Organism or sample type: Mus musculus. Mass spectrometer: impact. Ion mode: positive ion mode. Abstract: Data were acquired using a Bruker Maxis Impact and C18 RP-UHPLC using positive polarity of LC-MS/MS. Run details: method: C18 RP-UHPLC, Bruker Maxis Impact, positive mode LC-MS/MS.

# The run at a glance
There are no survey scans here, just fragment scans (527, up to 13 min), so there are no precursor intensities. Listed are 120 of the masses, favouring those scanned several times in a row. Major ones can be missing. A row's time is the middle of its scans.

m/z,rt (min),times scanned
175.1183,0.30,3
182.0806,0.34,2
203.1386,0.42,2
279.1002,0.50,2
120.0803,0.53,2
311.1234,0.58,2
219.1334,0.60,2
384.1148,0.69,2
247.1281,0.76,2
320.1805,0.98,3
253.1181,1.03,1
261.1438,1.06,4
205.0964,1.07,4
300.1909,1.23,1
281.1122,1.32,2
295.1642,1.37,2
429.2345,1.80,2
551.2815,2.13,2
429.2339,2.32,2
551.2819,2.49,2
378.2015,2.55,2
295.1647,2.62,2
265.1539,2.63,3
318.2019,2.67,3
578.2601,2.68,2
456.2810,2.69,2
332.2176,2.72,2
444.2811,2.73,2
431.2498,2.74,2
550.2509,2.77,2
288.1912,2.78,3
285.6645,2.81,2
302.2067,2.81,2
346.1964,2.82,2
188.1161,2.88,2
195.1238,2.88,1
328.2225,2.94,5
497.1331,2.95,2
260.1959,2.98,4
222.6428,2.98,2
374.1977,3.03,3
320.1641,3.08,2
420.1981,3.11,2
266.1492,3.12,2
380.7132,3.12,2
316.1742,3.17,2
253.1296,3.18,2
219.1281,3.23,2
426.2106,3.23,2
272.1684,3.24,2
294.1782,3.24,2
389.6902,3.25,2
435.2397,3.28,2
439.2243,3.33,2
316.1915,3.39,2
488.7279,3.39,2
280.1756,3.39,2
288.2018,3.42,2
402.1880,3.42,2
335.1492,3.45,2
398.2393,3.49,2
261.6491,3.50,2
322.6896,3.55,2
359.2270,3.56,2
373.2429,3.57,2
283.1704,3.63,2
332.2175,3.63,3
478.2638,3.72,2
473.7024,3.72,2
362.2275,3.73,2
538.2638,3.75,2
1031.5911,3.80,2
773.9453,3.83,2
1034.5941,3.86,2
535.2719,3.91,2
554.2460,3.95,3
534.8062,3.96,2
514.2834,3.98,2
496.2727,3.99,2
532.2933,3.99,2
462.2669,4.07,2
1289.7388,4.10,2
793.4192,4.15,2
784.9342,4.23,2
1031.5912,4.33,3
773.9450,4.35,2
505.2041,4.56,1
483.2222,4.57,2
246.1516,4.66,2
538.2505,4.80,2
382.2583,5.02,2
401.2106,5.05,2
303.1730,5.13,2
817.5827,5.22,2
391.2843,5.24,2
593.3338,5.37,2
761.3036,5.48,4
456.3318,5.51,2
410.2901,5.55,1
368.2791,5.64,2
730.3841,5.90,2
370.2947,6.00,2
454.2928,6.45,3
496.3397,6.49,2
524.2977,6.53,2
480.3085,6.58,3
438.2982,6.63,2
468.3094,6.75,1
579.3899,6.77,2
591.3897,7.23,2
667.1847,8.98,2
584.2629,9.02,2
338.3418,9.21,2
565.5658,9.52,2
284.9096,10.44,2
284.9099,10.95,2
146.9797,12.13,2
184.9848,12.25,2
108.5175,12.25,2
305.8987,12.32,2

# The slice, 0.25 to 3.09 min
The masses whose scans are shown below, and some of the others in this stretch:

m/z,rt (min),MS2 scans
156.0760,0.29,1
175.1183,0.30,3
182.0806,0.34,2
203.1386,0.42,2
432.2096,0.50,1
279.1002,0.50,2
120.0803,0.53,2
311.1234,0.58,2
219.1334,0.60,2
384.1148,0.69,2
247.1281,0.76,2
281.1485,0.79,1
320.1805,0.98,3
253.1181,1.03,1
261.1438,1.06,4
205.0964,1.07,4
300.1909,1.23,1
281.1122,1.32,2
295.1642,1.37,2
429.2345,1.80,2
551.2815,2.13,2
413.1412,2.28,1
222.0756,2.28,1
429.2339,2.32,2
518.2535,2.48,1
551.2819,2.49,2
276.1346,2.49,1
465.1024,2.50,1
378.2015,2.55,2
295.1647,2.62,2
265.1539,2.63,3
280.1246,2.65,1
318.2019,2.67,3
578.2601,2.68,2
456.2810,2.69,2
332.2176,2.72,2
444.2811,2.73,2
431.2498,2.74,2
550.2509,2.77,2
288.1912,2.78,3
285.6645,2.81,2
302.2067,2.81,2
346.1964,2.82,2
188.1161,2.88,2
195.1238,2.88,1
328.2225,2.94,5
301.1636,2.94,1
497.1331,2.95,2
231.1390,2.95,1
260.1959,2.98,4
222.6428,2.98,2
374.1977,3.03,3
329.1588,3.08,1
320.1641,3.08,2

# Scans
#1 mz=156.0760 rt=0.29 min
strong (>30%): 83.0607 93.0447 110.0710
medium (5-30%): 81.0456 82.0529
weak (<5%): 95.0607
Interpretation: [M+H]+ of histidine (C6H9N3O2); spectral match. NC(Cc1cnc[nH]1)C(=O)O.
Peak assignments:
  110.0710: C5H8N3+ histidine immonium
  95.0607: C5H7N2+ (loss of CH3NO2)
  93.0447: C5H5N2+ (loss of CH5NO2)
  83.0607: C4H7N2+ (loss of C2H3NO2)

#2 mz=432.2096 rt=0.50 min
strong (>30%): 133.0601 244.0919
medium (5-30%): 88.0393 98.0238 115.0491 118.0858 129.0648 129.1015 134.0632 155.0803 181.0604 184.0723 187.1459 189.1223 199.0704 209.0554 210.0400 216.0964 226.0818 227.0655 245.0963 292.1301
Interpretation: C17H30N5O8+; most likely C17H29N5O8 as [M+H]+. No structure assigned. (p = 0.96). Likely class: Carboxylic acids and derivatives.
Peak assignments:
  244.0919: C9H14N3O5+ (loss of C8H16N2O3)
  227.0655: C9H11N2O5+
  226.0818: C9H12N3O4+
  216.0964: C8H14N3O4+
  209.0554: C9H9N2O4+
  199.0704: C8H11N2O4+
  189.1223: C8H17N2O3+
  181.0604: C8H9N2O3+
  155.0803: C7H11N2O2+
  133.0601: C4H9N2O3+
  129.1015: C6H13N2O+
  129.0648: C5H9N2O2+
  118.0858: C5H12NO2+
  115.0491: C4H7N2O2+
  98.0238: C4H4NO2+
  88.0393: C3H6NO2+
Ranked candidates for C17H29N5O8 [M+H]+:
  CC(NC(=O)C(CCC(N)=O)NC(=O)C(N)CC(=O)O)C(=O)NC(C(=O)O)C(C)C (in silico), p=0.18
  other, p=0.82

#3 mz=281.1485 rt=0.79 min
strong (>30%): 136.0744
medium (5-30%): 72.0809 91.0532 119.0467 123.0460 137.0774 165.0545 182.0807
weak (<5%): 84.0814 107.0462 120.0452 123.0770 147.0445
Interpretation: C14H21N2O4+; most likely C14H20N2O4 as [M+H]+. No structure assigned. (p = 0.99). Likely class: Carboxylic acids and derivatives.
Peak assignments:
  182.0807: C9H12NO3+ (loss of C5H9NO)
  165.0545: C9H9O3+ (loss of C5H12N2O)
  136.0744: C8H10NO+ (loss of C6H11NO3)
  91.0532: C7H7+ (loss of C7H14N2O4)
  72.0809: C4H10N+
Ranked candidates for C14H20N2O4 [M+H]+:
  CCCC(N)C(=O)NC(Cc1ccc(O)cc1)C(=O)O, p=0.11
  Tyrosyl-Valine, CC(C)C(NC(=O)C(N)Cc1ccc(O)cc1)C(=O)O, p=0.05
  CCC(CN)C(=O)NC(Cc1ccc(O)cc1)C(=O)O, p=0.03
  other, p=0.81

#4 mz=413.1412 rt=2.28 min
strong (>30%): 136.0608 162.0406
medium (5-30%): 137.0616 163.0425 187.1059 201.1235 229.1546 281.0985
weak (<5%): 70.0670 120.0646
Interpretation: Level 3: C15H20N6O8 | [M+H]+ | N6-Threonylcarbamoyladenosine or isomer | OC1C(O)C(CO)OC1n1cnc2c(NC(=O)NC(C(=O)O)C(C)O)ncnc21. (Nucleosides, nucleotides, and analogues > Purine nucleosides).
Peak assignments:
  281.0985: C10H13N6O4+ (loss of C5H8O4)
  162.0406: C6H4N5O+
  120.0646: C4H10NO3+

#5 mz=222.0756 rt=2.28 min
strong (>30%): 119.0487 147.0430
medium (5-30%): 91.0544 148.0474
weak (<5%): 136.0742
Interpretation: The ion is C11H12NO4+. (p = 1.00).
Peak assignments:
  147.0430: C9H7O2+ (loss of C2H5NO2)
  119.0487: C8H7O+ (loss of C3H5NO3)
  91.0544: C7H7+ (loss of C4H5NO4)

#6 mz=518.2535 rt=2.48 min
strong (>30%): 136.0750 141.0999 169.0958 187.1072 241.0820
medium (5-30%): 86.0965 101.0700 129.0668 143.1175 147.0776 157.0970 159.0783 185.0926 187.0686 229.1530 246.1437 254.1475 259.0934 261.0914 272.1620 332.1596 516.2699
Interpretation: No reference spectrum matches. No formula scored well. Small ions: 157.0970 C7H13N2O2+, 143.1175 C7H15N2O+, 136.0750 C8H10NO+, 101.0700 C4H9N2O+, 86.0965 C5H12N+. Possible markers: 136.0750 (tyrosine immonium), 86.0965 (leucine or isoleucine immonium).

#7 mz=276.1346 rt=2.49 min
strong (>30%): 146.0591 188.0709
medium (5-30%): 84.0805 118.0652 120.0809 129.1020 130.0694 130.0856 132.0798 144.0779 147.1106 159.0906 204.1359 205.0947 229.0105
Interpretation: [M+H]+ of C14H17N3O3; a weak lead is Alanyl-tryptophan, CC(N)C(=O)NC(Cc1c[nH]c2ccccc12)C(=O)O or something close to it. (p = 0.69). Likely class: Carboxylic acids and derivatives.
Peak assignments:
  188.0709: C11H10NO2+ (loss of C3H8N2O)
  159.0906: C10H11N2+ (loss of C4H7NO3)
  146.0591: C9H8NO+ (loss of C5H10N2O2)
  132.0798: C9H10N+ (loss of C5H8N2O3)
  130.0856: C6H12NO2+ (loss of C8H6N2O)
  129.1020: C6H13N2O+ (loss of C8H5NO2)
  120.0809: C8H10N+ (loss of C6H8N2O3)
  118.0652: C8H8N+ (loss of C6H10N2O3)
  84.0805: C5H10N+ (loss of C9H8N2O3)

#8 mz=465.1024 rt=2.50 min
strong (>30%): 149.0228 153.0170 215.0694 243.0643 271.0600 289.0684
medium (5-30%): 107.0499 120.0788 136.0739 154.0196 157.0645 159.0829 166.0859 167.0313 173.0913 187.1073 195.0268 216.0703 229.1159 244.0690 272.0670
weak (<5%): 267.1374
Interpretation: The ion is C21H21O12+. (p = 1.00).
Peak assignments:
  289.0684: C15H13O6+ (loss of C6H8O6)
  271.0600: C15H11O5+ (loss of C6H10O7)
  243.0643: C14H11O4+
  215.0694: C13H11O3+
  157.0645: C11H9O+
  153.0170: C7H5O4+
  149.0228: C8H5O3+

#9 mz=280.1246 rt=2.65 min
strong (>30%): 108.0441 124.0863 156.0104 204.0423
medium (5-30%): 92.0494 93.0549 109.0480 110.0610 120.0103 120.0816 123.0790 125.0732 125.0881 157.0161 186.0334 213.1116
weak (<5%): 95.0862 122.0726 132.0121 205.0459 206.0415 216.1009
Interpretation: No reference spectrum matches. No formula scored well. Small ions: 124.0863 C6H10N3+, 108.0441 C6H6NO+.

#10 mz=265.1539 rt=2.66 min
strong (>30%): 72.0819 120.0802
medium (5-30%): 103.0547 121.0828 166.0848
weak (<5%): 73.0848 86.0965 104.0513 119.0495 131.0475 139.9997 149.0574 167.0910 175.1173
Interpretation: Putatively Valylphenylalanine (C14H20N2O3, [M+H]+): C(c1ccccc1)C(NC(=O)C(N)C(C)C)C(=O)O.
Peak assignments:
  166.0848: C9H12NO2+ (loss of C5H9NO)
  120.0802: C8H10N+ phenylalanine immonium
  103.0547: C8H7+ (loss of C6H14N2O3)

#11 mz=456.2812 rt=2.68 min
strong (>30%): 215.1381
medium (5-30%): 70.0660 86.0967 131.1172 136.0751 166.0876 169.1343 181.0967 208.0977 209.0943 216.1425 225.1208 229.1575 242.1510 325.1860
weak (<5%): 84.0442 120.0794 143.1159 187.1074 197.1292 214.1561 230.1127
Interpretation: C21H38N5O6+; most likely C21H37N5O6 as [M+H]+. No structure assigned. (p = 0.97).
Peak assignments:
  325.1860: C15H25N4O4+ (loss of C6H13NO2)
  229.1575: C16H21O+
  215.1381: C10H19N2O3+
  209.0943: C13H11N3+•
  187.1074: C8H15N2O3+
  181.0967: C9H13N2O2+
  136.0751: C8H10NO+
  131.1172: C6H15N2O+
  86.0967: C5H12N+
Ranked candidates for C21H37N5O6 [M+H]+:
  CC(C)CC(N)C(=O)NC(CCC(N)=O)C(=O)N1CCCC1C(=O)NC(C(=O)O)C(C)C (in silico), p=0.05
  CCC(C)C(N)C(=O)NC(CCC(N)=O)C(=O)N1CCCC1C(=O)NC(C(=O)O)C(C)C (in silico), p=0.05
  other, p=0.90

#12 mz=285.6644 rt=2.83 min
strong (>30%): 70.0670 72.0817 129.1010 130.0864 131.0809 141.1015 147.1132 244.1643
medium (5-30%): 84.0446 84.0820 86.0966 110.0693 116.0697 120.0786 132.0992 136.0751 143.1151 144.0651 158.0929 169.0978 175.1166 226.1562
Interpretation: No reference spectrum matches. No formula scored well. Small ions: 84.0446 C4H6NO+. Possible markers: 84.0446 (glutamate or glutamine fragment).

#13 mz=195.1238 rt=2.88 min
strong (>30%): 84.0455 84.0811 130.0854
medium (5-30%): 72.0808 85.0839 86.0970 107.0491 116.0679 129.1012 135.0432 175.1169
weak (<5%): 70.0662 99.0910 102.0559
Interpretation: The ion is C9H15N4O+. Another ion of the same compound would help confirm this. (p = 0.91).
Peak assignments:
  135.0432: C6H5N3O+•
  129.1012: C6H13N2O+ (loss of C3H2N2)
  107.0491: C7H7O+ (loss of C2H8N4)
  99.0910: C5H11N2+ (loss of C4H4N2O)
  86.0970: C5H12N+ (loss of C4H3N3O)
  84.0811: C5H10N+ (loss of C4H5N3O)
  72.0808: C4H10N+ (loss of C5H5N3O)

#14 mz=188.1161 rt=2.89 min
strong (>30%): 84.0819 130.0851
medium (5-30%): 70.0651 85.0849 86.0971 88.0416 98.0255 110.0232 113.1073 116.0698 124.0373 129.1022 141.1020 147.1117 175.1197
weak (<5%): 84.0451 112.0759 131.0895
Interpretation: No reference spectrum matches. No formula scored well. Small ions: 147.1117 C6H15N2O2+, 141.1020 C7H13N2O+, 129.1022 C6H13N2O+, 116.0698 C5H10NO2+, 113.1073 C6H13N2+, 70.0651 C4H8N+.

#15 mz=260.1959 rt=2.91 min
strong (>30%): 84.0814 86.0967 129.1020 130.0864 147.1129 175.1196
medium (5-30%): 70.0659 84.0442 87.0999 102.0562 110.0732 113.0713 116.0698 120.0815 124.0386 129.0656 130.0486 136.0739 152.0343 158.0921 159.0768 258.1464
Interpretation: Best ion formula, uncertain: C12H26N3O3+. Possibly formed in the source. (p = 0.55).
Peak assignments:
  159.0768: C6H11N2O3+ (loss of C6H15N)
  158.0921: C6H12N3O2+ (loss of C6H14O)
  147.1129: C6H15N2O2+ (loss of C6H11NO)
  130.0864: C6H12NO2+ (loss of C6H14N2O)
  130.0486: C5H8NO3+ (loss of C7H18N2)
  129.1020: C6H13N2O+ (loss of C6H13NO2)
  129.0656: C5H9N2O2+ (loss of C7H17NO)
  124.0386: C6H6NO2+
  116.0698: C5H10NO2+ (loss of C7H16N2O)
  113.0713: C5H9N2O+ (loss of C7H17NO2)
  86.0967: C5H12N+ (loss of C7H14N2O3)
  84.0814: C5H10N+ (loss of C7H16N2O3)
  84.0442: C4H6NO+ (loss of C8H20N2O2)

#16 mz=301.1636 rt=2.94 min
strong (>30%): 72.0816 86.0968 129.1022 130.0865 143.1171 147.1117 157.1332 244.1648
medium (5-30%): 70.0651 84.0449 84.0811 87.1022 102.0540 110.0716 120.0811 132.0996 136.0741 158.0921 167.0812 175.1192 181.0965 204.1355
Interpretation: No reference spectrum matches. No formula scored well. Small ions: 167.0812 C8H11N2O2+, 157.1332 C8H17N2O+, 147.1117 C6H15N2O2+, 130.0865 C6H12NO2+, 129.1022 C6H13N2O+, 120.0811 C8H10N+, 102.0540 C4H8NO2+, 86.0968 C5H12N+, 84.0811 C5H10N+, 70.0651 C4H8N+. Possible markers: 86.0968 (leucine or isoleucine immonium), 84.0811 (lysine or pipecolate immonium), 70.0651 (proline immonium).

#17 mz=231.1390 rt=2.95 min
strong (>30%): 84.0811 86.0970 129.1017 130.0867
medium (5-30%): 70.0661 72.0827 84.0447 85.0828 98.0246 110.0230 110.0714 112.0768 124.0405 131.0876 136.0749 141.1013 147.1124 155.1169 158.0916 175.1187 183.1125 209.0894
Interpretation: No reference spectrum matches. No formula scored well. Small ions: 84.0811 C5H10N+. Possible markers: 84.0811 (lysine or pipecolate immonium).

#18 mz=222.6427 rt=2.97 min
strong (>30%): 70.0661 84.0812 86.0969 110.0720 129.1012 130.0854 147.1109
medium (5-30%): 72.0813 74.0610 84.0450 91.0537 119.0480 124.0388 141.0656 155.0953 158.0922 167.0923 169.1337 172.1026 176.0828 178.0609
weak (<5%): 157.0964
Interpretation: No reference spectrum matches. No formula scored well.

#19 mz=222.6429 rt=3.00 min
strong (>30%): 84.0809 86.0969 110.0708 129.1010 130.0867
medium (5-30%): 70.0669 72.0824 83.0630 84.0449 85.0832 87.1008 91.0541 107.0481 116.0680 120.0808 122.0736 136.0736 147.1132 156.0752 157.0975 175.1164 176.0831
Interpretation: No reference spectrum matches. No formula scored well.

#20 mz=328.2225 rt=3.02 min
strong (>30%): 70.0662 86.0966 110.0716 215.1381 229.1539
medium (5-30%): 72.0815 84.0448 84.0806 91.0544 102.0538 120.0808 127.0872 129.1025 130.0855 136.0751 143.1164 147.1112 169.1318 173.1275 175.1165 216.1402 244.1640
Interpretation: [M+H]+ of C16H29N3O4; a weak lead is CCC(C)C(NC(=O)C1CCCN1C(=O)C(N)C(C)C)C(=O)O or something close to it. (p = 0.52).
Peak assignments:
  244.1640: C11H22N3O3+ (loss of C5H8O)
  229.1539: C11H21N2O3+ (loss of C5H9NO)
  215.1381: C10H19N2O3+ (loss of C6H11NO)
  173.1275: C8H17N2O2+ (loss of C8H13NO2)
  136.0751: C8H10NO+ (loss of C8H20N2O3)
  130.0855: C6H12NO2+ (loss of C10H18N2O2)
  129.1025: C6H13N2O+ (loss of C10H17NO3)
  127.0872: C6H11N2O+
  120.0808: C8H10N+
  110.0716: C5H8N3+
  102.0538: C4H8NO2+
  91.0544: C7H7+
  86.0966: C5H12N+
  84.0806: C5H10N+
  84.0448: C4H6NO+
Ranked candidates for C16H29N3O4 [M+H]+:
  CCC(C)C(NC(=O)C1CCCN1C(=O)C(N)C(C)C)C(=O)O, p=0.32
  Diprotin B, CC(C)CC(NC(=O)C1CCCN1C(=O)C(N)C(C)C)C(=O)O, p=0.21
  Ile-Pro-Val, CCC(C)C(N)C(=O)N1CCCC1C(=O)NC(C(=O)O)C(C)C, p=0.04
  other, p=0.43

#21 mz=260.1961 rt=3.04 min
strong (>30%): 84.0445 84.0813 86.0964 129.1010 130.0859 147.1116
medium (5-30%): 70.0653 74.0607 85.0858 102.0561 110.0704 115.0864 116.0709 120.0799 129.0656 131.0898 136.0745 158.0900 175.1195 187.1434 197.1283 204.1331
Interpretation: Best ion formula, uncertain: C12H26N3O3+. (p = 0.53). Likely class: Carboxylic acids and derivatives.
Peak assignments:
  204.1331: C8H18N3O3+ (loss of C4H8)
  197.1283: C10H17N2O2+
  187.1434: C9H19N2O2+ (loss of C3H7NO)
  147.1116: C6H15N2O2+ (loss of C6H11NO)
  136.0745: C8H10NO+
  130.0859: C6H12NO2+ (loss of C6H14N2O)
  129.1010: C6H13N2O+ (loss of C6H13NO2)
  129.0656: C5H9N2O2+ (loss of C7H17NO)
  120.0799: C8H10N+
  116.0709: C5H10NO2+ (loss of C7H16N2O)
  115.0864: C5H11N2O+ (loss of C7H15NO2)
  110.0704: C5H8N3+
  86.0964: C5H12N+ (loss of C7H14N2O3)
  84.0813: C5H10N+ (loss of C7H16N2O3)
  84.0445: C4H6NO+ (loss of C8H20N2O2)
  74.0607: C3H8NO+ (loss of C9H18N2O2)
  70.0653: C4H8N+ (loss of C8H18N2O3)

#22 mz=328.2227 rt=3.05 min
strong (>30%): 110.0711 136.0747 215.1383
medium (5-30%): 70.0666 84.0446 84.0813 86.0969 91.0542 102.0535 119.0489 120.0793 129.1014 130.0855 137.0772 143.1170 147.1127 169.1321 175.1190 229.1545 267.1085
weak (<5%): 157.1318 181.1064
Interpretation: C16H30N3O4+; most likely C16H29N3O4 as [M+H]+. No structure assigned. (p = 0.89).
Peak assignments:
  229.1545: C11H21N2O3+ (loss of C5H9NO)
  215.1383: C10H19N2O3+ (loss of C6H11NO)
  169.1321: C9H17N2O+ (loss of C7H13NO3)
  147.1127: C6H15N2O2+ (loss of C10H15NO2)
  143.1170: C7H15N2O+ (loss of C9H15NO3)
  136.0747: C8H10NO+ (loss of C8H20N2O3)
  130.0855: C6H12NO2+ (loss of C10H18N2O2)
  129.1014: C6H13N2O+ (loss of C10H17NO3)
  119.0489: C8H7O+
  110.0711: C5H8N3+
  91.0542: C7H7+
  86.0969: C5H12N+
  84.0813: C5H10N+
  84.0446: C4H6NO+

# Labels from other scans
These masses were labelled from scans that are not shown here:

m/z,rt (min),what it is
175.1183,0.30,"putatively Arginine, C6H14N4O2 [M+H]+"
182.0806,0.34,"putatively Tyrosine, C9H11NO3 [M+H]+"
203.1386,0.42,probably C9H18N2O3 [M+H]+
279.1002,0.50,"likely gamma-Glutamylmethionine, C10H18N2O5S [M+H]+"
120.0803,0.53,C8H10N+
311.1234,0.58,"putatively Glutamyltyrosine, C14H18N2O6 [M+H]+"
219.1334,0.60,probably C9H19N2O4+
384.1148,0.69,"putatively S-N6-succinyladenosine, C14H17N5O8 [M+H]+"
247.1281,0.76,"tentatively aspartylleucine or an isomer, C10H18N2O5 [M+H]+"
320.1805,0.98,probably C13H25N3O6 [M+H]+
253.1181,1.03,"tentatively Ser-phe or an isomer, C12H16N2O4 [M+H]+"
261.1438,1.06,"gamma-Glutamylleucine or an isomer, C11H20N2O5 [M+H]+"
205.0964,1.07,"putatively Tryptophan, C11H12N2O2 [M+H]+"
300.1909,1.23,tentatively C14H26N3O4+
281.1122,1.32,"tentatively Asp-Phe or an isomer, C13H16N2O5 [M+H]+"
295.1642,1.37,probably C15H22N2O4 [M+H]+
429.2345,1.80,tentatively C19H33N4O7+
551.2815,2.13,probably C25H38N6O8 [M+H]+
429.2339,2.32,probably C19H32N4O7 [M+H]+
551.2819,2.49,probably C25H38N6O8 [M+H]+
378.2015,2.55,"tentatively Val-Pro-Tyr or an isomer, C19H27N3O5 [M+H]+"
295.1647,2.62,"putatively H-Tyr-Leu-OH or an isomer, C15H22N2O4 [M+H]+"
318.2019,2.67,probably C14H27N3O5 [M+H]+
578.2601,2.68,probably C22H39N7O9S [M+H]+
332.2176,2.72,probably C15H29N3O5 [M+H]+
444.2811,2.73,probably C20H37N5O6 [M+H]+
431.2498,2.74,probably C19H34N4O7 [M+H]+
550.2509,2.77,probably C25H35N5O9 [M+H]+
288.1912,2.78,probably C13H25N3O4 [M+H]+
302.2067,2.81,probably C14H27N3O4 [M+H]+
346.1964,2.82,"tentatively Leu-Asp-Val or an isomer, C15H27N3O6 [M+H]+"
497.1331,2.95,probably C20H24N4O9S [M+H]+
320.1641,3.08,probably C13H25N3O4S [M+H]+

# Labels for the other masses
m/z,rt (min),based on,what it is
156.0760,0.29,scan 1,"putatively histidine, C6H9N3O2 [M+H]+"
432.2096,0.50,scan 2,probably C17H29N5O8 [M+H]+
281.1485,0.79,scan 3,probably C14H20N2O4 [M+H]+
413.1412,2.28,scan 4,"tentatively N6-Threonylcarbamoyladenosine or an isomer, C15H20N6O8 [M+H]+"
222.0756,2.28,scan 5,C11H12NO4+
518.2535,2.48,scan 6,unassigned
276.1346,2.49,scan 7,"tentatively Alanyl-tryptophan or an isomer, C14H17N3O3 [M+H]+"
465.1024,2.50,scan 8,C21H21O12+
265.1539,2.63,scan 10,"putatively Valylphenylalanine, C14H20N2O3 [M+H]+"
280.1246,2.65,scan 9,unassigned
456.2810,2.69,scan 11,probably C21H37N5O6 [M+H]+
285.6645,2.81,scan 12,unassigned
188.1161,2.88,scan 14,unassigned
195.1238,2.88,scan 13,probably C9H15N4O+
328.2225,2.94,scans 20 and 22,"tentatively CCC(C)C(NC(=O)C1CCCN1C(=O)C(N)C(C)C)C(=O)O or an isomer, C16H29N3O4 [M+H]+"
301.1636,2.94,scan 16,unassigned
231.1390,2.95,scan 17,unassigned
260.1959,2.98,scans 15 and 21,tentatively C12H26N3O3+
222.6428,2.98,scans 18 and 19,unassigned
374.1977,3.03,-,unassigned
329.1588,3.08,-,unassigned